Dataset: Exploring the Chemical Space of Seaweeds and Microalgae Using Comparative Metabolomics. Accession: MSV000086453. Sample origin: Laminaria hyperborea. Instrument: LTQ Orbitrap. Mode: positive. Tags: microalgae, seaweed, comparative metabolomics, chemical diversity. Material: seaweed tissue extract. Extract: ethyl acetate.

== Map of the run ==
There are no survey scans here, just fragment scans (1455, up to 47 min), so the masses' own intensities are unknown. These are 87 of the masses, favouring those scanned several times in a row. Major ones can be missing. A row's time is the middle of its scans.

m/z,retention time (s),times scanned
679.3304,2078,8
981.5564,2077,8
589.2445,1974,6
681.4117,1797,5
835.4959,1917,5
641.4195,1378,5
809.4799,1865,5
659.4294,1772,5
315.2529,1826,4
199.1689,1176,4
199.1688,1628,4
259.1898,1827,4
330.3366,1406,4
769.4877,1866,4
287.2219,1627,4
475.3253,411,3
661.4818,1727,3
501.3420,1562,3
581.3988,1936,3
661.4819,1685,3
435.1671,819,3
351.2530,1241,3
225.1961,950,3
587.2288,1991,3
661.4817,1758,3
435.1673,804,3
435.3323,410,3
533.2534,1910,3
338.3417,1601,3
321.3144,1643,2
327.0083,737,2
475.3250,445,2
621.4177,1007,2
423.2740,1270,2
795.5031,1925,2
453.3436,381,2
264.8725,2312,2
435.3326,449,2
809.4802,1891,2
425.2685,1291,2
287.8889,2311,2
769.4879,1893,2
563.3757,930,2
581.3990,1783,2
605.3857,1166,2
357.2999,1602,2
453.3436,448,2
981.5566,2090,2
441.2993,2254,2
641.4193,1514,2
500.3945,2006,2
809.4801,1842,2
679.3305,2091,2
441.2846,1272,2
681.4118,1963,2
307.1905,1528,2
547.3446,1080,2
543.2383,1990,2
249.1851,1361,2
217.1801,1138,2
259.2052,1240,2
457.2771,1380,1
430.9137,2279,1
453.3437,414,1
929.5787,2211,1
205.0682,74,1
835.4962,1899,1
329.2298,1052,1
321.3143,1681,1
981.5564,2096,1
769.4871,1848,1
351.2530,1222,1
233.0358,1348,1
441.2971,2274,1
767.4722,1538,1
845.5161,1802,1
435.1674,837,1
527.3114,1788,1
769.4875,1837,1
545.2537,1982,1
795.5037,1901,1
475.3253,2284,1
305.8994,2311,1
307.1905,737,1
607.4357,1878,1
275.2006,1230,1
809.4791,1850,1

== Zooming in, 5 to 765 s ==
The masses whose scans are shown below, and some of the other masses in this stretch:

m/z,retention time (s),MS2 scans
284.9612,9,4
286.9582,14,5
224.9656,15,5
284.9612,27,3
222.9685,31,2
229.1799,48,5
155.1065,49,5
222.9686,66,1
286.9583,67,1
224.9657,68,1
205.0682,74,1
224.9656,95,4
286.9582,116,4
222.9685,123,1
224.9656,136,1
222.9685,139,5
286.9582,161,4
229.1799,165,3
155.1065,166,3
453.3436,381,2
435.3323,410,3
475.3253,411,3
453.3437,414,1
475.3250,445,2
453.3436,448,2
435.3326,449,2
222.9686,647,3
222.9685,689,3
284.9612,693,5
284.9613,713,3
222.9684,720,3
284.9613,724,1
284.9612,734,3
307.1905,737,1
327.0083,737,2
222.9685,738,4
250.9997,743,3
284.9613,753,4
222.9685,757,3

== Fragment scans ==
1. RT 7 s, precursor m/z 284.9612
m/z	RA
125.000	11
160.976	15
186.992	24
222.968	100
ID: Tris(2-chloroethyl) phosphate, C6H12Cl3O4P, [M+H]+, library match (level 2). SMILES O(CCCl)P(=O)(OCCCl)OCCCl. Class: Organic acids and derivatives > Organic phosphoric acids and derivatives.

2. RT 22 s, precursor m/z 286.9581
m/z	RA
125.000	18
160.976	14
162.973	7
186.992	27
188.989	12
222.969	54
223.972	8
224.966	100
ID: Tentative composition C6H13Cl3O4P+. The selected precursor is its M+2 isotope peak.

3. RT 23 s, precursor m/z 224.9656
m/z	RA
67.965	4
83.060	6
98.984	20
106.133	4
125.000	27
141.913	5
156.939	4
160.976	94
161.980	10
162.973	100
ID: Likely inorganic or metal-containing ion.

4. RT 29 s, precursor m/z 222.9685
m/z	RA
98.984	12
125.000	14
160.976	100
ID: Tentative composition C4H10Cl2O4P+. Class: Organic phosphoric acids and derivatives. Possibly formed in the source.

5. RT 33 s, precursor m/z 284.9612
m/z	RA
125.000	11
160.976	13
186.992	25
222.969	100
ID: [M+H]+ of Tris(2-chloroethyl) phosphate (C6H12Cl3O4P); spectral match. O(CCCl)P(=O)(OCCCl)OCCCl. Belongs to Organic acids and derivatives / Organic phosphoric acids and derivatives.

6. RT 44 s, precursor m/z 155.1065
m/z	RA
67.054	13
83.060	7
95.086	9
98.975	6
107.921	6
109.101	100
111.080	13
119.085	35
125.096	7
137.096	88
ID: The ion is C9H15O2+.

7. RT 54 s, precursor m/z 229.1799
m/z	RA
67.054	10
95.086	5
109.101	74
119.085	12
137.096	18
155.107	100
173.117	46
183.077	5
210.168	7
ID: Neutral losses: C4H8 to 173.117. Ion C13H25O3+, likely [M+H]+ of C13H24O3; structure open.

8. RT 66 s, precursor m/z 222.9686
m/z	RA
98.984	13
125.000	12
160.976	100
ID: Tentative composition C4H10Cl2O4P+. Class: Organic phosphoric acids and derivatives. Possibly formed in the source.

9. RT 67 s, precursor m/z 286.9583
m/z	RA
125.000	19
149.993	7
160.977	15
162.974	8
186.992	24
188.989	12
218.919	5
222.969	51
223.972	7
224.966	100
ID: The ion is C6H13Cl3O4P+. The selected precursor is its M+2 isotope peak.

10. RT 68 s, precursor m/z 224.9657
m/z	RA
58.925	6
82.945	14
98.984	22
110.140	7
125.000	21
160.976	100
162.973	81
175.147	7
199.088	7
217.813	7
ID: Likely inorganic or metal-containing ion.

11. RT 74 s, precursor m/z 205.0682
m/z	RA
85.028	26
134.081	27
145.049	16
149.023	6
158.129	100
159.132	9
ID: Tentative composition C6H14NaO6+. The call may need more than this one scan. Much of the strong signal is not assigned to this ion.

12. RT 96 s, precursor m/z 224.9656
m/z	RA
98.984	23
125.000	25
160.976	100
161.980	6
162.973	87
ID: Likely inorganic or metal-containing ion.

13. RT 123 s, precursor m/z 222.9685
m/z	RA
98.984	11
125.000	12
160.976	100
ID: Tentative composition C4H10Cl2O4P+. Class: Organic phosphoric acids and derivatives. Possibly formed in the source.

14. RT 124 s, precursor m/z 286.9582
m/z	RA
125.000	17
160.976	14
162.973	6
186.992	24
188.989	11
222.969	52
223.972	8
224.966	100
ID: Tentative composition C6H13Cl3O4P+. The selected precursor is its M+2 isotope peak.

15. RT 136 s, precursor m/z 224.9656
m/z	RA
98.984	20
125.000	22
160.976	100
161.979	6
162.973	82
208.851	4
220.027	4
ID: Likely inorganic or metal-containing ion.

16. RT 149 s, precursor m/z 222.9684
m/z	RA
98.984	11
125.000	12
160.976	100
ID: Tentative composition C4H10Cl2O4P+. Class: Organic phosphoric acids and derivatives. Possibly formed in the source.

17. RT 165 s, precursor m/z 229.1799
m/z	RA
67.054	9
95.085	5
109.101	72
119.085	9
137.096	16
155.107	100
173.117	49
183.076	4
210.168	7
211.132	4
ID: Neutral losses: C4H8 to 173.117. Ion C13H25O3+, likely [M+H]+ of C13H24O3; structure open.

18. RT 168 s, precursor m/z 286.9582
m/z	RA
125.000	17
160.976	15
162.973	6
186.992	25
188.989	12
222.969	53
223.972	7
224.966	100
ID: Likely inorganic or metal-containing ion.

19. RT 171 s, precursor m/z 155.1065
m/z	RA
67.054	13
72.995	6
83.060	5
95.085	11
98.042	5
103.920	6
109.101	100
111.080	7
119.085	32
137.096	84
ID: The ion is C9H15O2+.

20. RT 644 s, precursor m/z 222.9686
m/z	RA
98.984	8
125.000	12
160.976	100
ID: The ion is C4H10Cl2O4P+. Possibly formed in the source.

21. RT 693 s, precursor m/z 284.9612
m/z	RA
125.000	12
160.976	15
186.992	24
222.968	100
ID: [M+H]+, C6H12Cl3O4P, O=P(OCCCl)(OCCCl)OCCCl, Tris(2-chloroethyl) phosphate [level 2]. Class: Organic acids and derivatives > Organic phosphoric acids and derivatives.

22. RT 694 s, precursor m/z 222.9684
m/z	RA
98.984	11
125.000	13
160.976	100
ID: The ion is C4H10Cl2O4P+. Possibly formed in the source.

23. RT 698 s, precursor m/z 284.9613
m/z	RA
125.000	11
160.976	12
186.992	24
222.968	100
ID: [M+H]+ of Tris(2-chloroethyl) phosphate (C6H12Cl3O4P); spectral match. O=P(OCCCl)(OCCCl)OCCCl. Compound class: Organic acids and derivatives > Organic phosphoric acids and derivatives.

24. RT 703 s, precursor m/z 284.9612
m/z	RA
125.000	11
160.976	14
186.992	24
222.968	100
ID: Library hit: Tris(2-chloroethyl) phosphate; C6H12Cl3O4P; [M+H]+; O=P(OCCCl)(OCCCl)OCCCl. (Organic acids and derivatives > Organic phosphoric acids and derivatives)

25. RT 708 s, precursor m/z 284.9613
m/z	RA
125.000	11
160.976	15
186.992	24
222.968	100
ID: C6H12Cl3O4P, seen as [M+H]+. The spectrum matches Tris(2-chloroethyl) phosphate, O=P(OCCCl)(OCCCl)OCCCl (MSI level 2). Class: Organic phosphoric acids and derivatives.

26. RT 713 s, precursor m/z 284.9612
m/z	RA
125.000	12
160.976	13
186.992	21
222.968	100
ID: Tris(2-chloroethyl) phosphate, C6H12Cl3O4P, [M+H]+, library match (level 2). SMILES O=P(OCCCl)(OCCCl)OCCCl. (Organic phosphoric acids and derivatives)

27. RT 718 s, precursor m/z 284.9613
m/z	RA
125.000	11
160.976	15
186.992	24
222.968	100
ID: Tris(2-chloroethyl) phosphate, C6H12Cl3O4P, [M+H]+, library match (level 2). SMILES O=P(OCCCl)(OCCCl)OCCCl Regioisomers cannot be ruled out by MS2. Belongs to Organic phosphoric acids and derivatives.

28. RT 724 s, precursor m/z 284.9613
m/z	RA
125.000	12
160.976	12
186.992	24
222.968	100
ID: [M+H]+, C6H12Cl3O4P, O=P(OCCCl)(OCCCl)OCCCl, Tris(2-chloroethyl) phosphate [level 2]. (Organic phosphoric acids and derivatives)

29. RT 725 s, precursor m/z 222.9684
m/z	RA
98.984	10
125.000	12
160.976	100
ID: The ion is C4H10Cl2O4P+. Possibly formed in the source.

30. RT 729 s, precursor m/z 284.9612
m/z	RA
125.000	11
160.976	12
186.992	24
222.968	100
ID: [M+H]+ of Tris(2-chloroethyl) phosphate (C6H12Cl3O4P); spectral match. O=P(OCCCl)(OCCCl)OCCCl A positional isomer or stereoisomer could give the same spectrum. Class: Organic acids and derivatives > Organic phosphoric acids and derivatives.

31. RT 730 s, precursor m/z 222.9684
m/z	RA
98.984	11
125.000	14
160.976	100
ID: The ion is C4H10Cl2O4P+. Possibly formed in the source.

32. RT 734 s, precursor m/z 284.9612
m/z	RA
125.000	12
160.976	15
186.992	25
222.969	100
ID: Tris(2-chloroethyl) phosphate, C6H12Cl3O4P, [M+H]+, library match (level 2). SMILES O=P(OCCCl)(OCCCl)OCCCl. Belongs to Organic phosphoric acids and derivatives.

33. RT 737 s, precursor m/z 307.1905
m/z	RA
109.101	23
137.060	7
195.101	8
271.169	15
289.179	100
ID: Ion C18H27O4+, likely [M+H]+ of C18H26O4; structure open.

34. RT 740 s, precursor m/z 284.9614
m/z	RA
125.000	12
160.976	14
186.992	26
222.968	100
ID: C6H12Cl3O4P, seen as [M+H]+. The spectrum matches Tris(2-chloroethyl) phosphate, O=P(OCCCl)(OCCCl)OCCCl (MSI level 2). (Organic phosphoric acids and derivatives)

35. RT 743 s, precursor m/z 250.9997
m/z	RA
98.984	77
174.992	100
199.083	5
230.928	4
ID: The ion is C6H14Cl2O4P+. Possibly formed in the source.

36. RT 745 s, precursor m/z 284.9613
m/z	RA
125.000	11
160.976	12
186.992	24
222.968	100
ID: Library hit: Tris(2-chloroethyl) phosphate; C6H12Cl3O4P; [M+H]+; O=P(OCCCl)(OCCCl)OCCCl. Belongs to Organic acids and derivatives > Organic phosphoric acids and derivatives.

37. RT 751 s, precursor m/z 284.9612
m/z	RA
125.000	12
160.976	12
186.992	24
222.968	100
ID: Putatively Tris(2-chloroethyl) phosphate (C6H12Cl3O4P, [M+H]+): O=P(OCCCl)(OCCCl)OCCCl. (Organic phosphoric acids and derivatives)

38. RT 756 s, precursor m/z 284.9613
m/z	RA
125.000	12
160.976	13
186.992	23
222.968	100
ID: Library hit: Tris(2-chloroethyl) phosphate; C6H12Cl3O4P; [M+H]+; O=P(OCCCl)(OCCCl)OCCCl. Class: Organic acids and derivatives / Organic phosphoric acids and derivatives.

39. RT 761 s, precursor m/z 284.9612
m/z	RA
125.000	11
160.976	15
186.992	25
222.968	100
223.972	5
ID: Putatively Tris(2-chloroethyl) phosphate (C6H12Cl3O4P, [M+H]+): O=P(OCCCl)(OCCCl)OCCCl. Belongs to Organic acids and derivatives > Organic phosphoric acids and derivatives.

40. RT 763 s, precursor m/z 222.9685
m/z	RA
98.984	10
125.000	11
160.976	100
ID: The ion is C4H10Cl2O4P+. Possibly formed in the source.

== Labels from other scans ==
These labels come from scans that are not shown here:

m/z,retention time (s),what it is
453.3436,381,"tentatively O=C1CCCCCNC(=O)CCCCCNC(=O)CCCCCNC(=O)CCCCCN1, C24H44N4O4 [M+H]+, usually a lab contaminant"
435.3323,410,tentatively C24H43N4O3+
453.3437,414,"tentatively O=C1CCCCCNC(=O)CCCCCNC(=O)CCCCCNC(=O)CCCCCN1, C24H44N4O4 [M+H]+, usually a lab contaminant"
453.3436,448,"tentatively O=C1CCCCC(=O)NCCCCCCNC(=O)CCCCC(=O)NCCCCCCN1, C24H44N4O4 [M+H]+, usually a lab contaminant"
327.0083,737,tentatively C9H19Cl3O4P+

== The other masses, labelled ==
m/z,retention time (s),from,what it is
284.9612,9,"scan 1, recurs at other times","putatively Tris(2-chloroethyl) phosphate, C6H12Cl3O4P [M+H]+, usually a lab contaminant (perhaps background, or a peak's tail)"
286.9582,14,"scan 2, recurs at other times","perhaps an isotope peak of C6H13Cl3O4P+ (perhaps background, or a peak's tail)"
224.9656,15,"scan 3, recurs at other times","probably an inorganic or metal-containing ion (perhaps background, or a peak's tail)"
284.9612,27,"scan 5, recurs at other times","putatively Tris(2-chloroethyl) phosphate, C6H12Cl3O4P [M+H]+, usually a lab contaminant (perhaps background, or a peak's tail)"
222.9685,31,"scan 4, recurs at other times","tentatively C4H10Cl2O4P+ (perhaps background, or a peak's tail)"
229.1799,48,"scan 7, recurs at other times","probably C13H24O3 [M+H]+ (perhaps background, or a peak's tail)"
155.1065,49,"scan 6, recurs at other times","C9H15O2+ (perhaps background, or a peak's tail)"
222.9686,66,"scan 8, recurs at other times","tentatively C4H10Cl2O4P+ (perhaps background, or a peak's tail)"
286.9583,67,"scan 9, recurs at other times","perhaps an isotope peak of C6H13Cl3O4P+ (perhaps background, or a peak's tail)"
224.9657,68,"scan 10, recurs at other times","probably an inorganic or metal-containing ion (perhaps background, or a peak's tail)"
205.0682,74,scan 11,tentatively C6H14NaO6+ (the spectrum may be mixed)
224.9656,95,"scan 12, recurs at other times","probably an inorganic or metal-containing ion (perhaps background, or a peak's tail)"
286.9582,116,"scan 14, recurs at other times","perhaps an isotope peak of C6H13Cl3O4P+ (perhaps background, or a peak's tail)"
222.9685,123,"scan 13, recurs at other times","tentatively C4H10Cl2O4P+ (perhaps background, or a peak's tail)"
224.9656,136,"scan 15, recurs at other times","probably an inorganic or metal-containing ion (perhaps background, or a peak's tail)"
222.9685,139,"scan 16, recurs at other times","tentatively C4H10Cl2O4P+ (perhaps background, or a peak's tail)"
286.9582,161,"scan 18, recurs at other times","probably an inorganic or metal-containing ion (perhaps background, or a peak's tail)"
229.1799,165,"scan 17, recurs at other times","probably C13H24O3 [M+H]+ (perhaps background, or a peak's tail)"
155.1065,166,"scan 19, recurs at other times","C9H15O2+ (perhaps background, or a peak's tail)"
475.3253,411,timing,"probably [M+Na]+ of the molecule that gives 453.3437 (tentatively O=C1CCCCCNC(=O)CCCCCNC(=O)CCCCCNC(=O)CCCCCN1), usually a lab contaminant"
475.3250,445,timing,"probably [M+Na]+ of the molecule that gives 453.3436 (tentatively O=C1CCCCC(=O)NCCCCCCNC(=O)CCCCC(=O)NCCCCCCN1), usually a lab contaminant"
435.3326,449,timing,"probably [M+H-H2O]+ of the molecule that gives 453.3436 (tentatively O=C1CCCCC(=O)NCCCCCCNC(=O)CCCCC(=O)NCCCCCCN1), usually a lab contaminant"
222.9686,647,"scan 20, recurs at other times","probably C4H10Cl2O4P+ (perhaps background, or a peak's tail)"
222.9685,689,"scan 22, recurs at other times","probably C4H10Cl2O4P+ (perhaps background, or a peak's tail)"
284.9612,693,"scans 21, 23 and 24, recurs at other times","putatively Tris(2-chloroethyl) phosphate, C6H12Cl3O4P [M+H]+, usually a lab contaminant (perhaps background, or a peak's tail)"
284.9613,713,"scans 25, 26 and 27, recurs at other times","putatively Tris(2-chloroethyl) phosphate, C6H12Cl3O4P [M+H]+, usually a lab contaminant (perhaps background, or a peak's tail)"
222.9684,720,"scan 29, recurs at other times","probably C4H10Cl2O4P+ (perhaps background, or a peak's tail)"
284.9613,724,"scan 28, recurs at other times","putatively Tris(2-chloroethyl) phosphate, C6H12Cl3O4P [M+H]+, usually a lab contaminant (perhaps background, or a peak's tail)"
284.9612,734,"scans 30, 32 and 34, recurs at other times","putatively Tris(2-chloroethyl) phosphate, C6H12Cl3O4P [M+H]+, usually a lab contaminant (perhaps background, or a peak's tail)"
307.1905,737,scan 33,probably C18H26O4 [M+H]+
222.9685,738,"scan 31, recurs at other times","probably C4H10Cl2O4P+ (perhaps background, or a peak's tail)"
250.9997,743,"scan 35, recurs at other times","probably C6H14Cl2O4P+ (perhaps background, or a peak's tail)"
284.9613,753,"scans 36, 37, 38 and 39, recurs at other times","putatively Tris(2-chloroethyl) phosphate, C6H12Cl3O4P [M+H]+, usually a lab contaminant (perhaps background, or a peak's tail)"
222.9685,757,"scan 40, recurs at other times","probably C4H10Cl2O4P+ (perhaps background, or a peak's tail)"

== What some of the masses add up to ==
- At 414 s, 2 masses probably come from one molecule, tentatively O=C1CCCCCNC(=O)CCCCCNC(=O)CCCCCNC(=O)CCCCCN1 (C24H44N4O4), usually a lab contaminant: 453.3437 [M+H]+ and 475.3253 [M+Na]+.
- At 448 s, 3 masses probably come from one molecule, tentatively O=C1CCCCC(=O)NCCCCCCNC(=O)CCCCC(=O)NCCCCCCN1 (C24H44N4O4), usually a lab contaminant: 453.3436 [M+H]+, 475.3250 [M+Na]+ and 435.3326 [M+H-H2O]+.